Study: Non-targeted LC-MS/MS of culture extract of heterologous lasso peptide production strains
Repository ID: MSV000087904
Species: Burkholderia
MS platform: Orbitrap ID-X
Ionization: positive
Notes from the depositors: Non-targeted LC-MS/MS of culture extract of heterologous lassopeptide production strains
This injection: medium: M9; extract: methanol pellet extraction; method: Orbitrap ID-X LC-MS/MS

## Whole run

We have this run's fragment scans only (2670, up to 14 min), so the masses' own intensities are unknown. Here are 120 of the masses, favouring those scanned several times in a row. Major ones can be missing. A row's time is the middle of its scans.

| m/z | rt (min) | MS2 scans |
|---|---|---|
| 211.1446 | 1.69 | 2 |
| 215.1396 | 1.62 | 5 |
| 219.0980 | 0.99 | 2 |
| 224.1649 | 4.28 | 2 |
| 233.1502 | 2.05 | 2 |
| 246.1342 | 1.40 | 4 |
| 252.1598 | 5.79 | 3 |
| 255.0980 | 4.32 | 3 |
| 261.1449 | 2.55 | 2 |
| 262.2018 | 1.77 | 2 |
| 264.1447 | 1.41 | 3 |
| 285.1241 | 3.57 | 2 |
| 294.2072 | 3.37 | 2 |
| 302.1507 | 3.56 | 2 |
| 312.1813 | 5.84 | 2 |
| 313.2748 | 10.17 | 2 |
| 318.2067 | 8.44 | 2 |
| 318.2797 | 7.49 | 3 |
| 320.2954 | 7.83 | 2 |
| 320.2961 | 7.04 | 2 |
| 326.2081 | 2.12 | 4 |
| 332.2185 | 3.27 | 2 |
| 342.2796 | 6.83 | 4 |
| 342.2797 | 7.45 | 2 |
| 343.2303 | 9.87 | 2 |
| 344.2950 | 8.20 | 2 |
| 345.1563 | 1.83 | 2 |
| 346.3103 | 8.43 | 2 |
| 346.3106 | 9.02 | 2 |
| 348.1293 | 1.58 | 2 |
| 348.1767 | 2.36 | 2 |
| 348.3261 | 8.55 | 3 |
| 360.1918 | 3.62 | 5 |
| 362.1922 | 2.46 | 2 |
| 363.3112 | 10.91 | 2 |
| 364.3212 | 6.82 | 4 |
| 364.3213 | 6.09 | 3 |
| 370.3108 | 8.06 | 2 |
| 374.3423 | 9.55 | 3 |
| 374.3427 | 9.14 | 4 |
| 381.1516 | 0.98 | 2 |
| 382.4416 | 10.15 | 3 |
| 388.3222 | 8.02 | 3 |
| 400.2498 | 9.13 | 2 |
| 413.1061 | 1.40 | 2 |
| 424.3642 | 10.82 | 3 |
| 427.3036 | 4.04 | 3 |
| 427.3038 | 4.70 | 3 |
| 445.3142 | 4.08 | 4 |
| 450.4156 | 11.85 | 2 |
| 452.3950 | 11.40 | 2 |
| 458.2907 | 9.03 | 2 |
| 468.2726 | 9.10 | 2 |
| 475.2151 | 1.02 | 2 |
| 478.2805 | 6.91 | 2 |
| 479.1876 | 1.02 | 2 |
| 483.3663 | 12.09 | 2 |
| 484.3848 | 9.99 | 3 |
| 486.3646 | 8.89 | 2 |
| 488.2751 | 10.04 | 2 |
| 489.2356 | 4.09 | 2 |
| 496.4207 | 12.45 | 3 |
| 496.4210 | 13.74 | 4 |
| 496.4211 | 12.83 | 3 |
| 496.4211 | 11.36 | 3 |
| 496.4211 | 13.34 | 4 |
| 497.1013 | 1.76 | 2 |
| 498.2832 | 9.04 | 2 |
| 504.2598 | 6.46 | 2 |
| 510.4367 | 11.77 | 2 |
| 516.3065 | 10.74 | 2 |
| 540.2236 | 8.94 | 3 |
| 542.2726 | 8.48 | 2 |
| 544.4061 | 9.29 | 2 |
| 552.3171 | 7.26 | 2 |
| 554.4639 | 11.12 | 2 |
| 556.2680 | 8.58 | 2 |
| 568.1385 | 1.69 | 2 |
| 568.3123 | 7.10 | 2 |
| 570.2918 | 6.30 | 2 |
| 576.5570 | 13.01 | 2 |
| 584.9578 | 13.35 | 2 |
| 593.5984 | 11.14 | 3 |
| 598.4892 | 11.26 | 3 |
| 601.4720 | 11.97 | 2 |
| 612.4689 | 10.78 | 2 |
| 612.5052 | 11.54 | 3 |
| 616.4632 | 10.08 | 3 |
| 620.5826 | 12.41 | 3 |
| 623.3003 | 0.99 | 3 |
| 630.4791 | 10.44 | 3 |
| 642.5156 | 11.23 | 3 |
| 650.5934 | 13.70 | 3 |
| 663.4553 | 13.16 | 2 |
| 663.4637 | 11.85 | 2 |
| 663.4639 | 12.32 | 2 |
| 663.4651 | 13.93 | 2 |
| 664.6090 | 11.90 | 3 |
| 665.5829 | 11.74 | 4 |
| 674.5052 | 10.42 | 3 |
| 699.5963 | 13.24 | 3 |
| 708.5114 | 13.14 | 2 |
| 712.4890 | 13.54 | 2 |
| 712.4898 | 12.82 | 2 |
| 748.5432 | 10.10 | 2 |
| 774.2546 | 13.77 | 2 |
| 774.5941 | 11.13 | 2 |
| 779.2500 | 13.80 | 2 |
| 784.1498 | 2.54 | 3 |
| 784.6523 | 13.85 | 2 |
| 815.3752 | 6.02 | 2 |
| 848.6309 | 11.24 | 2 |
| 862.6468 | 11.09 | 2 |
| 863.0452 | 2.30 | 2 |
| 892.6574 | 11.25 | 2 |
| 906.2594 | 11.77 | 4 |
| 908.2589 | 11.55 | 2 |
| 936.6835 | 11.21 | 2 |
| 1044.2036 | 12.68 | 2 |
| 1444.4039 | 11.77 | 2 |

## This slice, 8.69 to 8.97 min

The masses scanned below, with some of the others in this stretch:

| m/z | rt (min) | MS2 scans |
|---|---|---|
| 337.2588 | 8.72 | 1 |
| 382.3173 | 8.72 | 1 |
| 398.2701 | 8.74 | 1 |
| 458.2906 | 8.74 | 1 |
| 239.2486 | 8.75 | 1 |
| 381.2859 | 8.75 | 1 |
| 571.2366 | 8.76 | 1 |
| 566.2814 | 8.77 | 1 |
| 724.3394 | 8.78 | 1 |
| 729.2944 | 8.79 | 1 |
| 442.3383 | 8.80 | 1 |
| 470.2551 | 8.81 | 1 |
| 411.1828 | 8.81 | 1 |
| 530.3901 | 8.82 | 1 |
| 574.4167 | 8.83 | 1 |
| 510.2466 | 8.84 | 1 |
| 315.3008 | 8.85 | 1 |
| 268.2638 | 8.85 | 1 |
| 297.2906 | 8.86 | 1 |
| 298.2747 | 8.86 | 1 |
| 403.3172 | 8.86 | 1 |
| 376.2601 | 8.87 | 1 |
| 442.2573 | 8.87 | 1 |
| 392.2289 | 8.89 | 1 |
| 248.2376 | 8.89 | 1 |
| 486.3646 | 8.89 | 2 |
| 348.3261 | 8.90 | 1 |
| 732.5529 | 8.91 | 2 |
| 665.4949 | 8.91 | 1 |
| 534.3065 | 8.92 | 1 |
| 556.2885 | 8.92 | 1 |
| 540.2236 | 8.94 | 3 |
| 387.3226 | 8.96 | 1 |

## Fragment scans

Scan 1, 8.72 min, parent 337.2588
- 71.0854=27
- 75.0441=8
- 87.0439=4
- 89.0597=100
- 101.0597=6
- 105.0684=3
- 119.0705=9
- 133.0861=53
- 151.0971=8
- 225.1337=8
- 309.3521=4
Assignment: Ion C17H37O6+, likely [M+H]+ of C17H36O6; structure open.
Annotated peaks:
  71.0854: C5H11+
  75.0441: C3H7O2+
  89.0597: C4H9O2+
  101.0597: C5H9O2+
  119.0705: C5H11O3+
  133.0861: C6H13O3+
  151.0971: C6H15O4+ (C11H22O2 lost)
  225.1337: C9H21O6+ (C8H16 lost)
Structure candidates for C17H36O6 [M+H]+, most likely first:
  CCCCC(CC)COCC(O)COCCOCCOCCO (in silico) (12%)
  CCCCCCCCOCC(O)COCCOCCOCCO (in silico) (6%)
  none of these (82%)

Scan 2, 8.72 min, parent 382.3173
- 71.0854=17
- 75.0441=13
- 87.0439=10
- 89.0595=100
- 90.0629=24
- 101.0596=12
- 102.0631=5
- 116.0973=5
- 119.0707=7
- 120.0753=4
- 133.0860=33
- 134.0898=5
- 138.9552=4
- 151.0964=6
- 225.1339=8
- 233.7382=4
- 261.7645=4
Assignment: Low-mass fragments fit 133.0860 C6H13O3+, 119.0707 C5H11O3+, 101.0596 C5H9O2+, 89.0595 C4H9O2+, 87.0439 C4H7O2+, 75.0441 C3H7O2+, 71.0854 C5H11+.

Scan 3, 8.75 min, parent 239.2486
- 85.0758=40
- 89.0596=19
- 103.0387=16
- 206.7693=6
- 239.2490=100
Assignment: Ion formula probably C15H31N2+.

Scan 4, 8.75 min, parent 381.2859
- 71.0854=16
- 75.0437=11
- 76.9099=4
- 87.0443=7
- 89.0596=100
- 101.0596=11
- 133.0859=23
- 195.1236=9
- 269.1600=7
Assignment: Ion C19H41O7+, likely [M+H]+ of C19H40O7; structure open.
Annotated peaks:
  71.0854: C5H11+
  75.0437: C3H7O2+
  87.0443: C4H7O2+
  89.0596: C4H9O2+
  101.0596: C5H9O2+
  133.0859: C6H13O3+
  269.1600: C11H25O7+ (C8H16 lost)
Structure candidates for C19H40O7 [M+H]+, most likely first:
  CCCCC(CC)COCC(O)COCCOCCOCCOCCO (in silico) (14%)
  CCCCCCCCOCC(O)COCCOCCOCCOCCO (in silico) (5%)
  none of these (81%)

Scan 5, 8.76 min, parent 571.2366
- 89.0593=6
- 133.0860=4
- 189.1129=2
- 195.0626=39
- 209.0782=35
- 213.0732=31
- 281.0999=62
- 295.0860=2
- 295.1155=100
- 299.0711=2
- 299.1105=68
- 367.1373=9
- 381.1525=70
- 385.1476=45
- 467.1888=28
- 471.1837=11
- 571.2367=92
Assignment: Ion C25H40NaO13+, likely [M+Na]+ of C25H40O13; structure open. Class: Carboxylic acids and derivatives.
Annotated peaks:
  89.0593: C4H9O2+
  195.0626: C8H12NaO4+
  209.0782: C9H14NaO4+
  213.0732: C8H14NaO5+
  281.0999: C12H18NaO6+
  295.1155: C13H20NaO6+
  299.1105: C12H20NaO7+
  571.2367: precursor
Structure candidates for C25H40O13 [M+Na]+, most likely first:
  COC(=O)CC(C)OC(=O)CC(C)OC(=O)CC(C)OC(=O)CC(C)OC(=O)CC(C)OC(=O)CC(C)O (in silico) (18%)
  CCC(O)C(=O)OC(CC)C(=O)OC(CC)C(=O)OC(CC)C(=O)OC(CC)C(=O)OC(CC)C(=O)OC (4%)
  none of these (78%)

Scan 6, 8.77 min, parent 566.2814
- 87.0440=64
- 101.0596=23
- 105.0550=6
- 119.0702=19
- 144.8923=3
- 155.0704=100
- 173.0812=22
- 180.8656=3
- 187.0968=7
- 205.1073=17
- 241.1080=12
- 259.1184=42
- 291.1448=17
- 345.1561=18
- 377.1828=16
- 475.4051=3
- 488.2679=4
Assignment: Comes out with scan 5, and together they fit one molecule, C25H40O13, as [M+Na]+ there and [M+NH4]+ here. So this ion is probably C25H44NO13+.
Annotated peaks:
  87.0440: C4H7O2+
  101.0596: C5H9O2+
  105.0550: C4H9O3+
  119.0702: C5H11O3+
  155.0704: C8H11O3+
  173.0812: C8H13O4+
  187.0968: C9H15O4+
  205.1073: C9H17O5+
  259.1184: C12H19O6+
  291.1448: C13H23O7+
Structure candidates for C25H40O13 [M+NH4]+, most likely first:
  COC(=O)CC(C)OC(=O)CC(C)OC(=O)CC(C)OC(=O)CC(C)OC(=O)CC(C)OC(=O)CC(C)O (in silico) (16%)
  none of these (84%)

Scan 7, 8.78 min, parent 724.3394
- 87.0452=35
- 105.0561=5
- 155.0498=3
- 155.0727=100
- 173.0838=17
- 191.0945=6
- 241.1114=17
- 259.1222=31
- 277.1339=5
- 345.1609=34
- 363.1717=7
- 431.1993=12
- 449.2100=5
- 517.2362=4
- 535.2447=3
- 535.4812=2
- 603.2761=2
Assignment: Ion formula probably C32H54NO17+. This ion alone may not settle the call.
Annotated peaks:
  155.0727: C11H9N+•
  173.0838: C11H11NO+•

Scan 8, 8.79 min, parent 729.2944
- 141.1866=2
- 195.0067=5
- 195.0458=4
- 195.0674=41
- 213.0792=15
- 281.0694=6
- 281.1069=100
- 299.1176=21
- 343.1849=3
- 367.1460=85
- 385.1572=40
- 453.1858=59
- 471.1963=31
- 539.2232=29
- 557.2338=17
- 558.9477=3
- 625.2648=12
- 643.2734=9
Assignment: Ion formula probably C32H50NaO17+. This ion alone may not settle the call.

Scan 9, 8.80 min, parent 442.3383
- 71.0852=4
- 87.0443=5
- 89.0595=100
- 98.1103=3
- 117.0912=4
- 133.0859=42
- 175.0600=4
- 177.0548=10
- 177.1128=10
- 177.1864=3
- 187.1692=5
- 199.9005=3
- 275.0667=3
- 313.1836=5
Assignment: Ion C21H48NO8+, likely [M+NH4]+ of C21H44O8; structure open. Class: Organooxygen compounds.
Annotated peaks:
  71.0852: C5H11+
  87.0443: C4H7O2+
  89.0595: C4H9O2+
  133.0859: C6H13O3+
  177.1128: C8H17O4+
  187.1692: C11H23O2+
Structure candidates for C21H44O8 [M+NH4]+, most likely first:
  CCCCCCCOCCOCCOCCOCCOCCOCCOCCO (48%)
  CCC(C)CCCOCCOCCOCCOCCOCCOCCOCCO (6%)
  none of these (46%)

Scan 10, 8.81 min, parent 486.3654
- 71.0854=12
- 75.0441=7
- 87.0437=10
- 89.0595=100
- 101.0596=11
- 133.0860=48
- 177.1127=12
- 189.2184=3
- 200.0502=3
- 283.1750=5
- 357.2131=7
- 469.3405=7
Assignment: Ion C23H52NO9+, likely [M+NH4]+ of C23H48O9; structure open.
Annotated peaks:
  71.0854: C5H11+
  75.0441: C3H7O2+
  87.0437: C4H7O2+
  89.0595: C4H9O2+
  101.0596: C5H9O2+
  133.0860: C6H13O3+
  177.1127: C8H17O4+
  283.1750: C12H27O7+
  357.2131: C15H33O9+ (C8H19N lost)
Structure candidates for C23H48O9 [M+NH4]+, most likely first:
  CCCCC(CC)COCC(O)COCCOCCOCCOCCOCCOCCO (in silico) (16%)
  CCCCCCCCOCC(O)COCCOCCOCCOCCOCCOCCO (in silico) (4%)
  none of these (80%)

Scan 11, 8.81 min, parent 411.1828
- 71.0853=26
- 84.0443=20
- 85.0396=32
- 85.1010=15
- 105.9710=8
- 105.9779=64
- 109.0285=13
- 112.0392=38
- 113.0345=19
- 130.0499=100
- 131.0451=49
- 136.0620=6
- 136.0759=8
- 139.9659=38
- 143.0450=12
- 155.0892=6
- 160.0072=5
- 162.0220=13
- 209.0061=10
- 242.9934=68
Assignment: Low-mass fragments fit 143.0450 C5H7N2O3+, 136.0759 C8H10NO+, 130.0499 C5H8NO3+, 113.0345 C4H5N2O2+, 112.0392 C5H6NO2+, 109.0285 C6H5O2+, 85.1010 C6H13+, 85.0396 C3H5N2O+, 84.0443 C4H6NO+, 71.0853 C5H11+.

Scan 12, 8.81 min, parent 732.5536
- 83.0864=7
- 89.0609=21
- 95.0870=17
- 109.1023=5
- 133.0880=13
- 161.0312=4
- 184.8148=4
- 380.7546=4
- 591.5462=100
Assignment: Ranked ion formulas (unconfirmed): C40H79NO8P+, score 0.38.

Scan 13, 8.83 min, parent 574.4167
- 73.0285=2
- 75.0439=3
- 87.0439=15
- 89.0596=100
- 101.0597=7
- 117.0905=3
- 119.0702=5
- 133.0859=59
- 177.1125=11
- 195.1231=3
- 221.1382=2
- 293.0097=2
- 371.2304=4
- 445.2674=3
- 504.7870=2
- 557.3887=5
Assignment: [M+NH4]+ of C27H56O11; best candidate, uncertain: CCCCCCCOCCOCCOCCOCCOCCOCCOCCOCCOCCOCCO.
Annotated peaks:
  87.0439: C4H7O2+
  89.0596: C4H9O2+
  101.0597: C5H9O2+
  119.0702: C5H11O3+
  133.0859: C6H13O3+
  177.1125: C8H17O4+
  557.3887: C27H57O11+ (NH3 lost)
Structure candidates for C27H56O11 [M+NH4]+, most likely first:
  CCCCCCCOCCOCCOCCOCCOCCOCCOCCOCCOCCOCCO (51%)
  none of these (49%)

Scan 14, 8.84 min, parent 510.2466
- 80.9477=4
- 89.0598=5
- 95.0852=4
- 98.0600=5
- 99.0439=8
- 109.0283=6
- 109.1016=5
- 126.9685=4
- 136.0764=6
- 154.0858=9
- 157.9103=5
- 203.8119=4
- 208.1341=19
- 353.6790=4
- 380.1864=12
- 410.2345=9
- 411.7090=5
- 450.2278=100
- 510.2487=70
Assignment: The ion is C27H37NNaO7+. This ion alone may not settle the call.
Annotated peaks:
  95.0852: C7H11+
  98.0600: C5H8NO+
  99.0439: C5H7O2+
  109.0283: C6H5O2+
  109.1016: C8H13+
  136.0764: C8H10NO+
  154.0858: C8H12NO2+
  380.1864: C23H26NO4+
  450.2278: C27H32NO5+
  510.2487: precursor

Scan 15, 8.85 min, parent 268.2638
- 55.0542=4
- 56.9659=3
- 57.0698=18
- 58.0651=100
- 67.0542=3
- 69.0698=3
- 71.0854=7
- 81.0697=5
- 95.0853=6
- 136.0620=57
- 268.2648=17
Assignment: Ion C17H34NO+, likely [M+H]+ of C17H33NO; structure open.
Annotated peaks:
  57.0698: C4H9+
  58.0651: C3H8N+
  71.0854: C5H11+ (C12H23NO lost)
  81.0697: C6H9+ (C11H25NO lost)
  95.0853: C7H11+ (C10H23NO lost)
  268.2648: precursor
Structure candidates for C17H33NO [M+H]+, most likely first:
  CCCCCCCCCCCCCC(=O)NC1CC1 (in silico) (8%)
  C=CN(C)C(=O)CCCCCCCCCCCCC (in silico) (3%)
  none of these (89%)

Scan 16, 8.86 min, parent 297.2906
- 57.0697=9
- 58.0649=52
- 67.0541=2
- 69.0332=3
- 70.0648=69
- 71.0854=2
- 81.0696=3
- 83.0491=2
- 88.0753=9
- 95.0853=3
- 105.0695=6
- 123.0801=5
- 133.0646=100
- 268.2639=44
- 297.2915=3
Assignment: The ion is C18H37N2O+.
Annotated peaks:
  57.0697: C4H9+
  58.0649: C3H8N+
  70.0648: C4H8N+
  88.0753: C4H10NO+
  105.0695: C8H9+
  123.0801: C8H11O+
  268.2639: C17H34NO+ (CH3N lost)
  297.2915: precursor

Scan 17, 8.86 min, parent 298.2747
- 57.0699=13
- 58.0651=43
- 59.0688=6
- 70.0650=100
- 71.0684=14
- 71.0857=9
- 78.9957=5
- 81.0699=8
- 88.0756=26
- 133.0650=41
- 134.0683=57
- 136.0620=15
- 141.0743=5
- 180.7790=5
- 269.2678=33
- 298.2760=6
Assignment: The ion is C18H36NO2+.
Annotated peaks:
  57.0699: C4H9+
  58.0651: C3H8N+
  70.0650: C4H8N+
  71.0857: C5H11+
  81.0699: C6H9+
  88.0756: C4H10NO+
  298.2760: precursor

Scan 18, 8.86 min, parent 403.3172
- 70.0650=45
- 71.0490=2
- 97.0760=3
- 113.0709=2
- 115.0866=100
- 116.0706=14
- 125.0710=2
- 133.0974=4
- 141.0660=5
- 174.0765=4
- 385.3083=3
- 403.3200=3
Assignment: Ion C21H43N2O5+, likely [M+H]+ of C21H42N2O5; structure open.
Annotated peaks:
  70.0650: C4H8N+
  115.0866: C5H11N2O+
  116.0706: C5H10NO2+
  141.0660: C6H9N2O2+
  174.0765: C7H12NO4+
  403.3200: precursor
Structure candidates for C21H42N2O5 [M+H]+, most likely first:
  CCCCCCCCCCCCCC(O)C(O)C(=O)NC(CCCN)C(=O)O (in silico) (13%)
  NCCCC(NC(=O)CC(O)CCCCCCCCCCCCCO)C(=O)O (in silico) (7%)
  none of these (80%)

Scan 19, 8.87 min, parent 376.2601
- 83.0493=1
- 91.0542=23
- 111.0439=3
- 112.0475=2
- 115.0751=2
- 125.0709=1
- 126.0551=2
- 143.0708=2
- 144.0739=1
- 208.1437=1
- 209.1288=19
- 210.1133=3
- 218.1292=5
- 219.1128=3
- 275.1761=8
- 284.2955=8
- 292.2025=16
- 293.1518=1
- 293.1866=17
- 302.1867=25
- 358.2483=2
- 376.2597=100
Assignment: [M+H]+ of C21H33N3O3; best candidate, uncertain: CC(C)(C)C(=O)Nc1cc(NC(=O)C(C)(C)C)cc(NC(=O)C(C)(C)C)c1.
Annotated peaks:
  83.0493: C5H7O+
  91.0542: C7H7+
  111.0439: C6H7O2+
  115.0751: C6H11O2+
  125.0709: C6H9N2O+
  126.0551: C6H8NO2+
  143.0708: C7H11O3+
  208.1437: C11H18N3O+ (C10H16O2 lost)
  209.1288: C11H17N2O2+ (C10H17NO lost)
  210.1133: C11H16NO3+ (C10H18N2 lost)
  218.1292: C12H16N3O+ (C9H18O2 lost)
  219.1128: C12H15N2O2+ (C9H19NO lost)
  275.1761: C16H23N2O2+ (C5H11NO lost)
  292.2025: C16H26N3O2+ (C5H8O lost)
  293.1866: C16H25N2O3+ (C5H9N lost)
  302.1867: C17H24N3O2+ (C4H10O lost)
  358.2483: C21H32N3O2+ (H2O lost)
  376.2597: precursor
Structure candidates for C21H33N3O3 [M+H]+, most likely first:
  CC(C)(C)C(=O)Nc1cc(NC(=O)C(C)(C)C)cc(NC(=O)C(C)(C)C)c1 (52%)
  N-[3,5-bis(2-methylbutanoylamino)phenyl]-2-methylbutanamide, CCC(C)C(=O)Nc1cc(NC(=O)C(C)CC)cc(NC(=O)C(C)CC)c1 (6%)
  N-[3,5-bis(3-methylbutanoylamino)phenyl]-3-methylbutanamide, CC(C)CC(=O)Nc1cc(NC(=O)CC(C)C)cc(NC(=O)CC(C)C)c1 (3%)
  none of these (39%)

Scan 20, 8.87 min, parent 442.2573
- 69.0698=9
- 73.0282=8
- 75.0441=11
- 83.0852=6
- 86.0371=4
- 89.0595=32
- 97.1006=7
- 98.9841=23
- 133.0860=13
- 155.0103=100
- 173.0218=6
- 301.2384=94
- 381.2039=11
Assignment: The ion is C19H41NO8P+.
Annotated peaks:
  69.0698: C5H9+
  73.0282: C3H5O2+
  75.0441: C3H7O2+
  83.0852: C6H11+
  89.0595: C4H9O2+
  97.1006: C7H13+
  98.9841: H4O4P+
  133.0860: C6H13O3+
  155.0103: C3H8O5P+
  173.0218: C3H10O6P+
  301.2384: C17H33O4+ (C2H8NO4P lost)
  381.2039: C17H34O7P+ (C2H7NO lost)

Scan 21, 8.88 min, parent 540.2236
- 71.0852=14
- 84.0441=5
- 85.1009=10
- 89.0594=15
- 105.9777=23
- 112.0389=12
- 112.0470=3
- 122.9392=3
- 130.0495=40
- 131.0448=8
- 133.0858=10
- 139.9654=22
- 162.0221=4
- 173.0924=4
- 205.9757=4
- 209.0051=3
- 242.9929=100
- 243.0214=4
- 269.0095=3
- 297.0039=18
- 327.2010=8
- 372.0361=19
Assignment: Low-mass fragments fit 133.0858 C6H13O3+, 130.0495 C5H8NO3+, 112.0389 C5H6NO2+, 89.0594 C4H9O2+, 85.1009 C6H13+, 84.0441 C4H6NO+, 71.0852 C5H11+.

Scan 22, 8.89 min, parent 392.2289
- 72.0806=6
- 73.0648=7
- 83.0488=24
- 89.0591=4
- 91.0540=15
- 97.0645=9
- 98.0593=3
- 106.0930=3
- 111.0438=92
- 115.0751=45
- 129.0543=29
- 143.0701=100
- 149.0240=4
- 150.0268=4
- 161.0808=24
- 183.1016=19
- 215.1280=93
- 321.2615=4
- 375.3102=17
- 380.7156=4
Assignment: Ion C18H34NO8+, likely [M+NH4]+ of C18H30O8; structure open.
Annotated peaks:
  73.0648: C4H9O+
  83.0488: C5H7O+
  91.0540: C7H7+
  97.0645: C6H9O+
  111.0438: C6H7O2+
  115.0751: C6H11O2+
  129.0543: C6H9O3+
  143.0701: C7H11O3+
  149.0240: C8H5O3+
  161.0808: C7H13O4+
  183.1016: C10H15O3+
  215.1280: C11H19O4+ (C7H15NO4 lost)
Structure candidates for C18H30O8 [M+NH4]+, most likely first:
  COC(=O)CCCCC(=O)OCCCCOC(=O)CCCCC(=O)OC (31%)
  none of these (69%)

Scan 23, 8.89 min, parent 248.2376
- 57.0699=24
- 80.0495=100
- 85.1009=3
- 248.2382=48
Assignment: The ion is C17H30N+.
Annotated peaks:
  57.0699: C4H9+ (C13H21N lost)
  80.0495: C5H6N+ (C12H24 lost)
  248.2382: precursor

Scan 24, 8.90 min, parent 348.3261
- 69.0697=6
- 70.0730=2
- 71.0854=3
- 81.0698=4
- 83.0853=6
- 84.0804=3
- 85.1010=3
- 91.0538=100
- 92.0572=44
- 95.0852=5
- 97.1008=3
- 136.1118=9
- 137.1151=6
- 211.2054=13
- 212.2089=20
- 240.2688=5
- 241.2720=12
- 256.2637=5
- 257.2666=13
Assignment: Ion C23H42NO+, likely [M]+ of C23H42NO; structure open.
Annotated peaks:
  69.0697: C5H9+
  83.0853: C6H11+
  91.0538: C7H7+
  95.0852: C7H11+
  136.1118: C9H14N+
  211.2054: C14H27O+ (C9H15N lost)
  240.2688: C16H34N+ (C7H8O lost)
  256.2637: C16H34NO+ (C7H8 lost)

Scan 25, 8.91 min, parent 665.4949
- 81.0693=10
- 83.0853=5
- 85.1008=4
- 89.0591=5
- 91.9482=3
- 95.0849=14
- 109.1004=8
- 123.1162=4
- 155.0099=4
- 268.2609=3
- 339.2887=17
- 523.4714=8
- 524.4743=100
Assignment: The ion is C35H71NO8P+. The selected precursor is its M+1 isotope peak.

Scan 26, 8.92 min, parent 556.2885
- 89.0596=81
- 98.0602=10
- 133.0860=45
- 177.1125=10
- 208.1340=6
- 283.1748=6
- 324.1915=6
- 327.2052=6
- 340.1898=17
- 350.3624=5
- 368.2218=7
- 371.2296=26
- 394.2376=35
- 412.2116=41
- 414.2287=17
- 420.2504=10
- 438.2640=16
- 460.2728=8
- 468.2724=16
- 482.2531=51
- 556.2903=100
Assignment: Ion C29H43NNaO8+, likely [M+Na]+ of C29H43NO8; structure open.
Annotated peaks:
  98.0602: C5H8NO+
  208.1340: C12H18NO2+
  283.1748: C12H27O7+
  340.1898: C21H26NO3+
  368.2218: C23H30NO3+ (C6H13NaO5 lost)
  371.2296: C19H33NO6+•
  394.2376: C25H32NO3+
  412.2116: C24H30NO5+
  414.2287: C24H32NO5+ (C5H11NaO3 lost)
  420.2504: C25H35NNaO3+ (C4H8O5 lost)
  438.2640: C27H36NO4+
  556.2903: precursor

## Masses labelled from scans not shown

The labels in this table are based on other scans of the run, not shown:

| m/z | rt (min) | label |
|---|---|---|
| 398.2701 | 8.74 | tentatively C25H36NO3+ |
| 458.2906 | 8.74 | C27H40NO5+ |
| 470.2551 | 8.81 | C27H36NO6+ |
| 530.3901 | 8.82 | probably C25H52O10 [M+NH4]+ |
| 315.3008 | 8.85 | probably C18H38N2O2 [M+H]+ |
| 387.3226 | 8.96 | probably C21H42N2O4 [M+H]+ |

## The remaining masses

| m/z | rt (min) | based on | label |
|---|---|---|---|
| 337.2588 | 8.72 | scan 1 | probably C17H36O6 [M+H]+ |
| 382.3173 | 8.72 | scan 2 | unassigned |
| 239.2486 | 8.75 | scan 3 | tentatively C15H31N2+ |
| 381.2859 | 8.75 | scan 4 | probably C19H40O7 [M+H]+ |
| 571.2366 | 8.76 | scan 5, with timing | probably [M+Na]+ of the molecule that gives 566.2814 (C25H40O13) |
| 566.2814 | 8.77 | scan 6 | probably C25H40O13 [M+NH4]+ |
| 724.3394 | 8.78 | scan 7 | tentatively C32H54NO17+ |
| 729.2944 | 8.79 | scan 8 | tentatively C32H50NaO17+ |
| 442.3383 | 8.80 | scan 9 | probably C21H44O8 [M+NH4]+ |
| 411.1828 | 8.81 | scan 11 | unassigned |
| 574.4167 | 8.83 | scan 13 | tentatively CCCCCCCOCCOCCOCCOCCOCCOCCOCCOCCOCCOCCO, C27H56O11 [M+NH4]+, usually a lab contaminant |
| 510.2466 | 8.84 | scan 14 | probably C27H37NNaO7+ |
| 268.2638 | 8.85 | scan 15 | probably C17H33NO [M+H]+ |
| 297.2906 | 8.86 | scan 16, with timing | probably [M+H-H2O]+ of the molecule that gives 315.3008 (C18H38N2O2) |
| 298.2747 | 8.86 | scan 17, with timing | probably [M+H-NH3]+ of the molecule that gives 315.3008 (C18H38N2O2) |
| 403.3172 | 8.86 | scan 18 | probably C21H42N2O5 [M+H]+ |
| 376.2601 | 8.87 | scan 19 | tentatively CC(C)(C)C(=O)Nc1cc(NC(=O)C(C)(C)C)cc(NC(=O)C(C)(C)C)c1, C21H33N3O3 [M+H]+, usually a lab contaminant |
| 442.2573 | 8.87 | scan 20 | C19H41NO8P+ |
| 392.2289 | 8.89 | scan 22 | probably C18H30O8 [M+NH4]+ |
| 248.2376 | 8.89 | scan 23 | C17H30N+ |
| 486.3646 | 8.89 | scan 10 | probably C23H48O9 [M+NH4]+ |
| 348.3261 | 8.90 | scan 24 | probably C23H42NO [M]+ |
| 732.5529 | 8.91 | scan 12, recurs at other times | unassigned (perhaps background, or a peak's tail) |
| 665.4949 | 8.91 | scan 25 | perhaps an isotope peak of C35H71NO8P+ |
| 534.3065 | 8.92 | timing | probably [M+H]+ of the molecule that gives 556.2885 (C29H43NO8) |
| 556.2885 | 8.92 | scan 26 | probably C29H43NO8 [M+Na]+ |
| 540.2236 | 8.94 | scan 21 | unassigned |

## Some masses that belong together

- At 8.77 min, 2 masses probably come from one molecule, C25H40O13: 566.2814 [M+NH4]+ and 571.2366 [M+Na]+.
- At 8.85 min, 3 masses probably come from one molecule, C18H38N2O2: 315.3008 [M+H]+, 297.2906 [M+H-H2O]+ and 298.2747 [M+H-NH3]+.
- At 8.92 min, 2 masses probably come from one molecule, C29H43NO8: 556.2885 [M+Na]+ and 534.3065 [M+H]+.